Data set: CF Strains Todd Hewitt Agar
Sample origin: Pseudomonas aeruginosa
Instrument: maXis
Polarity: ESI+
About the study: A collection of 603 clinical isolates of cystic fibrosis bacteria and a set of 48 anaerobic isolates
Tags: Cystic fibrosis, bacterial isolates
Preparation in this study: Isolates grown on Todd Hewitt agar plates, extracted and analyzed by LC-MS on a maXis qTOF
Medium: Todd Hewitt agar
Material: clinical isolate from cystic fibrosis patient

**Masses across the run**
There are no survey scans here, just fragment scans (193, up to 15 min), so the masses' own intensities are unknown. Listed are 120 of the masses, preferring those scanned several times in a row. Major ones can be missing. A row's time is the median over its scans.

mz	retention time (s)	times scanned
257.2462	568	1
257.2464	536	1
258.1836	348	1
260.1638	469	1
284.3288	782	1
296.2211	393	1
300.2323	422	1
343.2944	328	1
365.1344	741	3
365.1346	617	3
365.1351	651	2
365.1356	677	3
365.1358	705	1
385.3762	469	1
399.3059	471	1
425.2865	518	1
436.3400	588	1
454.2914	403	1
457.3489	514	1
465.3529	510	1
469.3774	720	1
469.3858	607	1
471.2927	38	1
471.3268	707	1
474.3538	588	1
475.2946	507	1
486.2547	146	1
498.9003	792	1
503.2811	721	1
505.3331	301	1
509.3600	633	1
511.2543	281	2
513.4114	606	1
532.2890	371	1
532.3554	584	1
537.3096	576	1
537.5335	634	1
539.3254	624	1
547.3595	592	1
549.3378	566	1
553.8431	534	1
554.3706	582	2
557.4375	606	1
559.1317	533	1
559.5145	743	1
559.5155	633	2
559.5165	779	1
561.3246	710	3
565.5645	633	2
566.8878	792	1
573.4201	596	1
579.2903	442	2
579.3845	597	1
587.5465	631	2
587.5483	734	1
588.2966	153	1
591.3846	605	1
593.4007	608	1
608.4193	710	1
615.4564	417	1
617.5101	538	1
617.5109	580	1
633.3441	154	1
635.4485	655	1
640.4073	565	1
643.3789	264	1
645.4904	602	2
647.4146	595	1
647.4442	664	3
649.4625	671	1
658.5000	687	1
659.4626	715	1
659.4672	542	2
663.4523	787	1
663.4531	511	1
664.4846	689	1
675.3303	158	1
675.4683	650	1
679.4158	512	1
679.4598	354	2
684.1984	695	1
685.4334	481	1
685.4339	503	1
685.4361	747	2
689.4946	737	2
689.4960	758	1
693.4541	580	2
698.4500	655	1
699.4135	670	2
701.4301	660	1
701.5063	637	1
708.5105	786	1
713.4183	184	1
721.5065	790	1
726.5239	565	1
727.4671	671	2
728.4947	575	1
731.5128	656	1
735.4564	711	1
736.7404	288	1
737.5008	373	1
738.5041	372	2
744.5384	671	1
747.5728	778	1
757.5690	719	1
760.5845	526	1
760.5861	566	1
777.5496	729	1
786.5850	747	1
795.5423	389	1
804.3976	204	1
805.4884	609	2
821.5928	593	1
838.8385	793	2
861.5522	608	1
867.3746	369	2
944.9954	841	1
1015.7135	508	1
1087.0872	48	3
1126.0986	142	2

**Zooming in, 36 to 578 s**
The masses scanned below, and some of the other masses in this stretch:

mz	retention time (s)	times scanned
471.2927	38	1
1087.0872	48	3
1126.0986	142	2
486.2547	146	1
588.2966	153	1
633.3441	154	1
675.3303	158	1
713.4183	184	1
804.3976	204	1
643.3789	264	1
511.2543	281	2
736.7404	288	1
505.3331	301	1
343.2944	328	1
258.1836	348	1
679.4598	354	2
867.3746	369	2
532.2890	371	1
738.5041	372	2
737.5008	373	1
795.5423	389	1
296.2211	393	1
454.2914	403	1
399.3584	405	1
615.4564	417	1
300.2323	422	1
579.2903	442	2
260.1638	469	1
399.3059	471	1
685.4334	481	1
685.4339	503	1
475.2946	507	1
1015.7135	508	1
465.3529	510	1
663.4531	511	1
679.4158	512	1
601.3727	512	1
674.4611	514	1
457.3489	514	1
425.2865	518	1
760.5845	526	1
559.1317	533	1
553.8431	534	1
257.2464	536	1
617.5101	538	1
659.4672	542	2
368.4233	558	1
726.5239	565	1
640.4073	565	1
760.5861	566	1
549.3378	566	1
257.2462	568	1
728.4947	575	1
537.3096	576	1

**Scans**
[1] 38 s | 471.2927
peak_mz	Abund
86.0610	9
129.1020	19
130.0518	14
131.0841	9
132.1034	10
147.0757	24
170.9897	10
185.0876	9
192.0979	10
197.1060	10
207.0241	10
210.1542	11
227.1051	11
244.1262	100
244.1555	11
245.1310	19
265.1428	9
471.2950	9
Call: Low-mass fragments fit 86.0610 C4H8NO+. No formula scored well. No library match.

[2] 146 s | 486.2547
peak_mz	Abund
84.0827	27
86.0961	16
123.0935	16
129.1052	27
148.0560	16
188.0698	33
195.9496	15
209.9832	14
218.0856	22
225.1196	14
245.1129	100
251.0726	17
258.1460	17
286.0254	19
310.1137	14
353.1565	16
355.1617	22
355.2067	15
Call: Low-mass fragments fit 86.0961 C5H12N+. Commonly read as 86.0961 (leucine or isoleucine immonium), though other structures fit. No formula scored well. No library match.

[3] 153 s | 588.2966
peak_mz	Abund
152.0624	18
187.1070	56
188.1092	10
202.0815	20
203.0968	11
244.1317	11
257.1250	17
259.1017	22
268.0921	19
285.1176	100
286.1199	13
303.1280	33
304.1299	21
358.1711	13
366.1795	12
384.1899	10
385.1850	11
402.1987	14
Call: C24H42N7O10+; most likely C24H41N7O10 as [M+H]+. No structure assigned. A better scan would help confirm this.
Peaks: 187.1070 = C8H15N2O3+; 366.1795 = C21H24N3O3+; 384.1899 = C21H26N3O4+

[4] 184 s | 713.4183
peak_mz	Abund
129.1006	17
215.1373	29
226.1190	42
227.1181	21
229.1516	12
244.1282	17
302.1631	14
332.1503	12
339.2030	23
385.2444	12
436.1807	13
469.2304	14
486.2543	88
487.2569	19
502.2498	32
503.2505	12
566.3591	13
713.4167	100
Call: C32H57N8O10+; most likely C32H56N8O10 as [M+H]+. No structure assigned. Likely class: Carboxylic acids and derivatives. A better scan would help confirm this.
Peaks: 227.1181 = C14H15N2O+; 302.1631 = C20H20N3+; 469.2304 = C21H33N4O8+; 502.2498 = C21H36N5O9+; 566.3591 = C26H52N3O10+; 713.4167 = C32H57N8O10+ (precursor)

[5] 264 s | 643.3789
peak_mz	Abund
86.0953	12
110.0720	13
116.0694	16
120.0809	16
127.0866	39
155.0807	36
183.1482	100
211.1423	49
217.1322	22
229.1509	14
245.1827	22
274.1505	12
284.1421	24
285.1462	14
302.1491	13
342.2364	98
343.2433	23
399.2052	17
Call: C33H51N6O7+; most likely C33H50N6O7 as [M+H]+. No structure assigned. Likely class: Polypeptides.
Peaks: 86.0953 = C5H12N+; 116.0694 = C5H10NO2+; 120.0809 = C8H10N+; 127.0866 = C6H11N2O+; 155.0807 = C7H11N2O2+; 183.1482 = C10H19N2O+; 211.1423 = C11H19N2O2+; 217.1322 = C13H17N2O+; 274.1505 = C10H20N5O4+; 302.1491 = C16H20N3O3+
Chance of each structure for C33H50N6O7 [M+H]+: CCC(C)C(NC(=O)C(NC(=O)C1CCCN1C(=O)C(Cc1ccccc1)NC(=O)C1CCCN1C(=O)CN)C(C)CC)C(=O)O 0.09; CCC(C)C(NC(=O)C1CCCN1C(=O)C(Cc1ccccc1)NC(=O)C1CCCN1C(=O)CN)C(=O)NC(CC(C)C)C(=O)O 0.03; not listed 0.88

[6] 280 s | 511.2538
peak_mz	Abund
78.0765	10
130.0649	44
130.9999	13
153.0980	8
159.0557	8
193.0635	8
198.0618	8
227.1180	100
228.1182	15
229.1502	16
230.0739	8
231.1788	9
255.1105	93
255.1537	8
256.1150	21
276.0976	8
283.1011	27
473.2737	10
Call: C27H35N4O6+; most likely C27H34N4O6 as [M+H]+. No structure assigned. A better scan would help confirm this.
Peaks: 130.0649 = C9H8N+; 159.0557 = C9H7N2O+; 193.0635 = C14H9O+; 227.1180 = C14H15N2O+; 228.1182 = C6H18N3O6+; 231.1788 = C10H23N4O2+; 255.1105 = C15H15N2O2+; 255.1537 = C9H23N2O6+; 276.0976 = C13H14N3O4+; 283.1011 = C11H15N4O5+

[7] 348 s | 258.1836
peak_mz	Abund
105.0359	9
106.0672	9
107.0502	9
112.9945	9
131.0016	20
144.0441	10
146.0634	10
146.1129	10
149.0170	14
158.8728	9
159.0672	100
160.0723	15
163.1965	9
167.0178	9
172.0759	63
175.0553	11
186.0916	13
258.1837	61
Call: Best ion formula, uncertain: C17H24NO+. Likely class: Quinolines and derivatives.
Peaks: 144.0441 = C9H6NO+; 172.0759 = C11H10NO+ loss of C6H14; 186.0916 = C12H12NO+ loss of C5H12; 258.1837 = C17H24NO+ (precursor)
Chance of each structure for C17H23NO [M+H]+: 2-n-octyl-4-hydroxyquinoline, CCCCCCCCc1cc(=O)c2ccccc2[nH]1 0.18; 2-(5-methylheptyl)-1H-quinolin-4-one, CCC(C)CCCCc1cc(=O)c2ccccc2[nH]1 0.07; 2-(6-methylheptyl)-1H-quinolin-4-one, CC(C)CCCCCc1cc(=O)c2ccccc2[nH]1 0.07; not listed 0.68

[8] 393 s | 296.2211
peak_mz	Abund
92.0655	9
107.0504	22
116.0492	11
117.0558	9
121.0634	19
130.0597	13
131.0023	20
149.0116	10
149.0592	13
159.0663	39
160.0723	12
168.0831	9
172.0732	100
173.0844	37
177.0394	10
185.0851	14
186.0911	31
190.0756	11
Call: Best ion formula, uncertain: C17H30NO3+. A better scan would help confirm this. Some main peaks are unassigned, so the spectrum may be mixed.

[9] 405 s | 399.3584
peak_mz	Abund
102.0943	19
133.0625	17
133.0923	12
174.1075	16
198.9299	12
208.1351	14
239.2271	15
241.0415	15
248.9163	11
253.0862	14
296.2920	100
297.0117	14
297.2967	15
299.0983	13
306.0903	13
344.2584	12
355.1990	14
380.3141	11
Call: C23H47N2O3+; most likely C23H46N2O3 as [M+H]+. No structure assigned. Some main peaks are unassigned, so the spectrum may be mixed.

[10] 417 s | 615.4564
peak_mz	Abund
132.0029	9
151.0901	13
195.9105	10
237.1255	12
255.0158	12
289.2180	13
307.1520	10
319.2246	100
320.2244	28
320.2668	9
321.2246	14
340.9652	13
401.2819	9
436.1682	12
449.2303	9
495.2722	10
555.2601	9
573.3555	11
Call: Best ion formula, uncertain: C36H64NaO6+. The call may need more than this one scan.
Peaks: 321.2246 = C16H33O6+

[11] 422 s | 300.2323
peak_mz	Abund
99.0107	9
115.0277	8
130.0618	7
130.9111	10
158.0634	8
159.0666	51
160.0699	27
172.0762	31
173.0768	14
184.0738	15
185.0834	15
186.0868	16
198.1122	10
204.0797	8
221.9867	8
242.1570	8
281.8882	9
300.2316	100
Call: The ion is C20H30NO+. A better scan would help confirm this.

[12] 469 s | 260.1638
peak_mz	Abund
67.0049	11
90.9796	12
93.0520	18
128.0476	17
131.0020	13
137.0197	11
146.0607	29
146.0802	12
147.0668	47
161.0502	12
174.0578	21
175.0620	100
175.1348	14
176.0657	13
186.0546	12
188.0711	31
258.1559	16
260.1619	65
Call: Likely 2-heptyl-3-hydroxy-4(1H)-Quinolone, CCCCCCCc1nc2ccccc2c(O)c1O or a close isomer (C16H21NO2, [M+H]+). Likely class: Quinolines and derivatives.
Peaks: 146.0607 = C9H8NO+; 188.0711 = C11H10NO2+ loss of C5H12
Chance of each structure for C16H21NO2 [M+H]+: 2-heptyl-3-hydroxy-4(1H)-Quinolone, CCCCCCCc1nc2ccccc2c(O)c1O 0.43; not listed 0.57

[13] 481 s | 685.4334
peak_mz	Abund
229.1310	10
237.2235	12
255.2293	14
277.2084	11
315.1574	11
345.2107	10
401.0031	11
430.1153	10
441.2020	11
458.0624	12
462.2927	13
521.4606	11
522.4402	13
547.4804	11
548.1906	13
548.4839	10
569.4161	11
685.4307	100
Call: The ion is C42H63NaO4P+. This ion alone may not settle the call.

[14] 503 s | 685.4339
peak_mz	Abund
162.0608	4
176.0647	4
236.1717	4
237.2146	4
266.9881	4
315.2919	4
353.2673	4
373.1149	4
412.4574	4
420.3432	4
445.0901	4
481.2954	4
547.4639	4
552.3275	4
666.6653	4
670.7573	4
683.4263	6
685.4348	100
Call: The ion is C42H63NaO4P+. This ion alone may not settle the call.

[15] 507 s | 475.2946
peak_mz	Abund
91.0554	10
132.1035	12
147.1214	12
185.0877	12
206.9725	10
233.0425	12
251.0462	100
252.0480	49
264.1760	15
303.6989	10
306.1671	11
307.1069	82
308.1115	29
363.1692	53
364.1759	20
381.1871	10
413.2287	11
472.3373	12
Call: Best ion formula, uncertain: C28H44O4P+. A better scan would help confirm this.
Peaks: 307.1069 = C16H20O4P+; 363.1692 = C20H28O4P+
Chance of each structure for C28H43O4P [M+H]+: CC(C)(C)CC(C)(C)c1ccc(OP(=O)(O)Oc2ccc(C(C)(C)CC(C)(C)C)cc2)cc1 0.15; bis(4-tert-butylphenyl) 2-ethylhexyl phosphate, CCCCC(CC)COP(=O)(Oc1ccc(C(C)(C)C)cc1)Oc1ccc(C(C)(C)C)cc1 0.04; bis(4-octylphenyl) hydrogen phosphate, CCCCCCCCc1ccc(OP(=O)(O)Oc2ccc(CCCCCCCC)cc2)cc1 0.03; bis(2,4-ditert-butylphenyl) hydrogen phosphate, CC(C)(C)c1ccc(OP(=O)(O)Oc2ccc(C(C)(C)C)cc2C(C)(C)C)c(C(C)(C)C)c1 0.03; not listed 0.75

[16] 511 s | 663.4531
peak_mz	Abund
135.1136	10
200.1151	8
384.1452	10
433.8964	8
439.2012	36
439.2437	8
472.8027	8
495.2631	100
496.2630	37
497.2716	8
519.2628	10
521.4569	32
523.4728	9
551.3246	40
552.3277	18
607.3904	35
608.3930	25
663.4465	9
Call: C42H64O4P+; most likely C42H63O4P as [M+H]+. No structure assigned. Likely class: Organic phosphoric acids and derivatives.
Peaks: 439.2012 = C26H32O4P+; 495.2631 = C30H40O4P+; 551.3246 = C34H48O4P+; 607.3904 = C38H56O4P+ loss of C4H8; 663.4465 = C42H64O4P+ (precursor)
Chance of each structure for C42H63O4P [M+H]+: Tris(2,4-di-tert-butylphenyl)phosphate, CC(C)(C)c1ccc(OP(=O)(Oc2ccc(C(C)(C)C)cc2C(C)(C)C)Oc2ccc(C(C)(C)C)cc2C(C)(C)C)c(C(C)(C)C)c1 0.31; tris(2,6-ditert-butylphenyl) phosphate, CC(C)(C)c1cccc(C(C)(C)C)c1OP(=O)(Oc1c(C(C)(C)C)cccc1C(C)(C)C)Oc1c(C(C)(C)C)cccc1C(C)(C)C 0.07; tris(2,5-ditert-butylphenyl) phosphate, CC(C)(C)c1ccc(C(C)(C)C)c(OP(=O)(Oc2cc(C(C)(C)C)ccc2C(C)(C)C)Oc2cc(C(C)(C)C)ccc2C(C)(C)C)c1 0.03; not listed 0.59

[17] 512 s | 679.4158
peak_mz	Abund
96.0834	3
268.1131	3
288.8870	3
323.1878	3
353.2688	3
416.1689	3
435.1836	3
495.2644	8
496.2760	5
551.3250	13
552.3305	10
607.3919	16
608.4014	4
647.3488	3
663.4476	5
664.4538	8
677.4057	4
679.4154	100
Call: Best ion formula, uncertain: C39H60NaO8+. This ion alone may not settle the call.

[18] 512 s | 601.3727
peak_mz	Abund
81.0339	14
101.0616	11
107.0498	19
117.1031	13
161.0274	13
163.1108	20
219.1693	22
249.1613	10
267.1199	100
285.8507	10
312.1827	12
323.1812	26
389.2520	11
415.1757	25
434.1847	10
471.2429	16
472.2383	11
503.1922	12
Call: C35H53O8+; most likely C35H52O8 as [M+H]+. No structure assigned. Likely class: Benzene and substituted derivatives. A better scan would help confirm this.
Peaks: 81.0339 = C5H5O+; 107.0498 = C7H7O+; 163.1108 = C11H15O+; 249.1613 = C19H21+; 267.1199 = C14H19O5+; 389.2520 = C20H37O7+; 415.1757 = C23H27O7+

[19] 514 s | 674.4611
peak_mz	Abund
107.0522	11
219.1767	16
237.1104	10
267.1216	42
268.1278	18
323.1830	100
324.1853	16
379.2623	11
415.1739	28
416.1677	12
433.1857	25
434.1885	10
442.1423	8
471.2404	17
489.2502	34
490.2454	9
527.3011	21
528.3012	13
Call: Likely CC(C)(C)c1cc(CCC(=O)OCC(CO)(CO)COC(=O)CCc2cc(C(C)(C)C)c(O)c(C(C)(C)C)c2)cc(C(C)(C)C)c1O (C39H60O8, [M+NH4]+).
Peaks: 237.1104 = C13H17O4+; 267.1216 = C14H19O5+; 323.1830 = C18H27O5+; 379.2623 = C26H35O2+; 433.1857 = C23H29O8+; 489.2502 = C27H37O8+; 490.2454 = C26H36NO8+
Chance of each structure for C39H60O8 [M+NH4]+: CC(C)(C)c1cc(CCC(=O)OCC(CO)(CO)COC(=O)CCc2cc(C(C)(C)C)c(O)c(C(C)(C)C)c2)cc(C(C)(C)C)c1O 0.73; not listed 0.27

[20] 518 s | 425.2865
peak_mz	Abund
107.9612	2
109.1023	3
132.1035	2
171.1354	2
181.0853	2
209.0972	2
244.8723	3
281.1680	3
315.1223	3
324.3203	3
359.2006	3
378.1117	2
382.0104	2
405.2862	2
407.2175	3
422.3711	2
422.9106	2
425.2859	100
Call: The ion is C22H42NaO6+. This ion alone may not settle the call.

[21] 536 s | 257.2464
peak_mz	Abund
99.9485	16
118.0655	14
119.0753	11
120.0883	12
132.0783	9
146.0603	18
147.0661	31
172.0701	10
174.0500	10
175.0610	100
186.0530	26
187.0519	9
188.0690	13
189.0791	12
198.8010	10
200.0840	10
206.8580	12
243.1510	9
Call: No formula scored well. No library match.

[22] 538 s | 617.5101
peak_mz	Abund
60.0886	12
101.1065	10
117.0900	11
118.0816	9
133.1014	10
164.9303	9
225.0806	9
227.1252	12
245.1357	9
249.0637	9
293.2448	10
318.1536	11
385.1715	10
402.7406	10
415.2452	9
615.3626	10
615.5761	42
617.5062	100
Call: Low-mass fragments fit 133.1014 C10H13+, 101.1065 C5H13N2+. No formula scored well. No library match.

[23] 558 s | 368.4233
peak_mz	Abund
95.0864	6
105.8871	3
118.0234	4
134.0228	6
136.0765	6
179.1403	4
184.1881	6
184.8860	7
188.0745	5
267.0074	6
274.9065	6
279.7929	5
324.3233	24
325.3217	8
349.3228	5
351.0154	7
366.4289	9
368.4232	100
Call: Best ion formula, uncertain: C25H54N+. A better scan would help confirm this.

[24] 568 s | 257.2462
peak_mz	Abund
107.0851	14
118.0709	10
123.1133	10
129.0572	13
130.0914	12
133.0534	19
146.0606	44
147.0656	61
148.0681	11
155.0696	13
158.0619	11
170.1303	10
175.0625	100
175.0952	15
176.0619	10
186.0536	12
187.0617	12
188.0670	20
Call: No formula scored well. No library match.

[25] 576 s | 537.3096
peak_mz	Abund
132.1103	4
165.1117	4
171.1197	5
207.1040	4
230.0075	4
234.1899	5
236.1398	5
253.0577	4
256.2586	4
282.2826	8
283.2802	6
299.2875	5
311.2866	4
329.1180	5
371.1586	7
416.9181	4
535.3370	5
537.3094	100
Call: Best ion formula, uncertain: C31H47NaO4P+. This ion alone may not settle the call.

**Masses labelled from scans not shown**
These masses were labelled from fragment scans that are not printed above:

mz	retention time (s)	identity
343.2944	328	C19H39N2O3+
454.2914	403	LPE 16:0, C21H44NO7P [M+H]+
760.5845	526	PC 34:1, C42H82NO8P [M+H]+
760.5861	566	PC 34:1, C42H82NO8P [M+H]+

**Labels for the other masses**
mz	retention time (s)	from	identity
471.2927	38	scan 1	unassigned
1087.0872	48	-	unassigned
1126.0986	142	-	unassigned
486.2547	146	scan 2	unassigned
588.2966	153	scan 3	probably C24H41N7O10 [M+H]+
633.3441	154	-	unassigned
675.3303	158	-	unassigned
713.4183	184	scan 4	probably C32H56N8O10 [M+H]+
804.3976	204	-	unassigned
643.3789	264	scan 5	probably C33H50N6O7 [M+H]+
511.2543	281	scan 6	probably C27H34N4O6 [M+H]+
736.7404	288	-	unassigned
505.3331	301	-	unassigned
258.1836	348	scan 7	tentatively C17H24NO+
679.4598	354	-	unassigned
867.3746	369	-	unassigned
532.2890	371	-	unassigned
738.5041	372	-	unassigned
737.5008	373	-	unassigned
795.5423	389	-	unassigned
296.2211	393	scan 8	tentatively C17H30NO3+ (the spectrum may be mixed)
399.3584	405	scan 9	probably C23H46N2O3 [M+H]+ (the spectrum may be mixed)
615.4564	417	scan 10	tentatively C36H64NaO6+
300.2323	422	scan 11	probably C20H30NO+
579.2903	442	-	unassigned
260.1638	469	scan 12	likely 2-heptyl-3-hydroxy-4(1H)-Quinolone or an isomer, C16H21NO2 [M+H]+
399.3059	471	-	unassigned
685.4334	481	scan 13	probably C42H63NaO4P+
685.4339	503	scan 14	probably C42H63NaO4P+
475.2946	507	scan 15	tentatively C28H44O4P+
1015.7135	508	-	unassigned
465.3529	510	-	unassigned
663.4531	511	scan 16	probably C42H63O4P [M+H]+
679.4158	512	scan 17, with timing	probably [M+Na]+ of the molecule that gives 674.4611 (C39H60O8), usually a lab contaminant
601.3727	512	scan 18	probably C35H52O8 [M+H]+
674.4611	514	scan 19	likely CC(C)(C)c1cc(CCC(=O)OCC(CO)(CO)COC(=O)CCc2cc(C(C)(C)C)c(O)c(C(C)(C)C)c2)cc(C(C)(C)C)c1O, C39H60O8 [M+NH4]+, usually a lab contaminant
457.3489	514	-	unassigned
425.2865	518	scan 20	probably C22H42NaO6+
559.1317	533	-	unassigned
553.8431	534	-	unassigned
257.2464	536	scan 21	unassigned
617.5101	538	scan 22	unassigned
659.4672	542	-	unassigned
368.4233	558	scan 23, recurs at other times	tentatively C25H54N+ (perhaps background, or a peak's tail)
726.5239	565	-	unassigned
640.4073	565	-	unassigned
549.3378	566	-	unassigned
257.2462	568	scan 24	unassigned
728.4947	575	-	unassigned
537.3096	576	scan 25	tentatively C31H47NaO4P+

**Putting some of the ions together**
- At 514 s, 2 masses probably come from one molecule, likely CC(C)(C)c1cc(CCC(=O)OCC(CO)(CO)COC(=O)CCc2cc(C(C)(C)C)c(O)c(C(C)(C)C)c2)cc(C(C)(C)C)c1O (C39H60O8), usually a lab contaminant: 674.4611 [M+NH4]+ and 679.4158 [M+Na]+.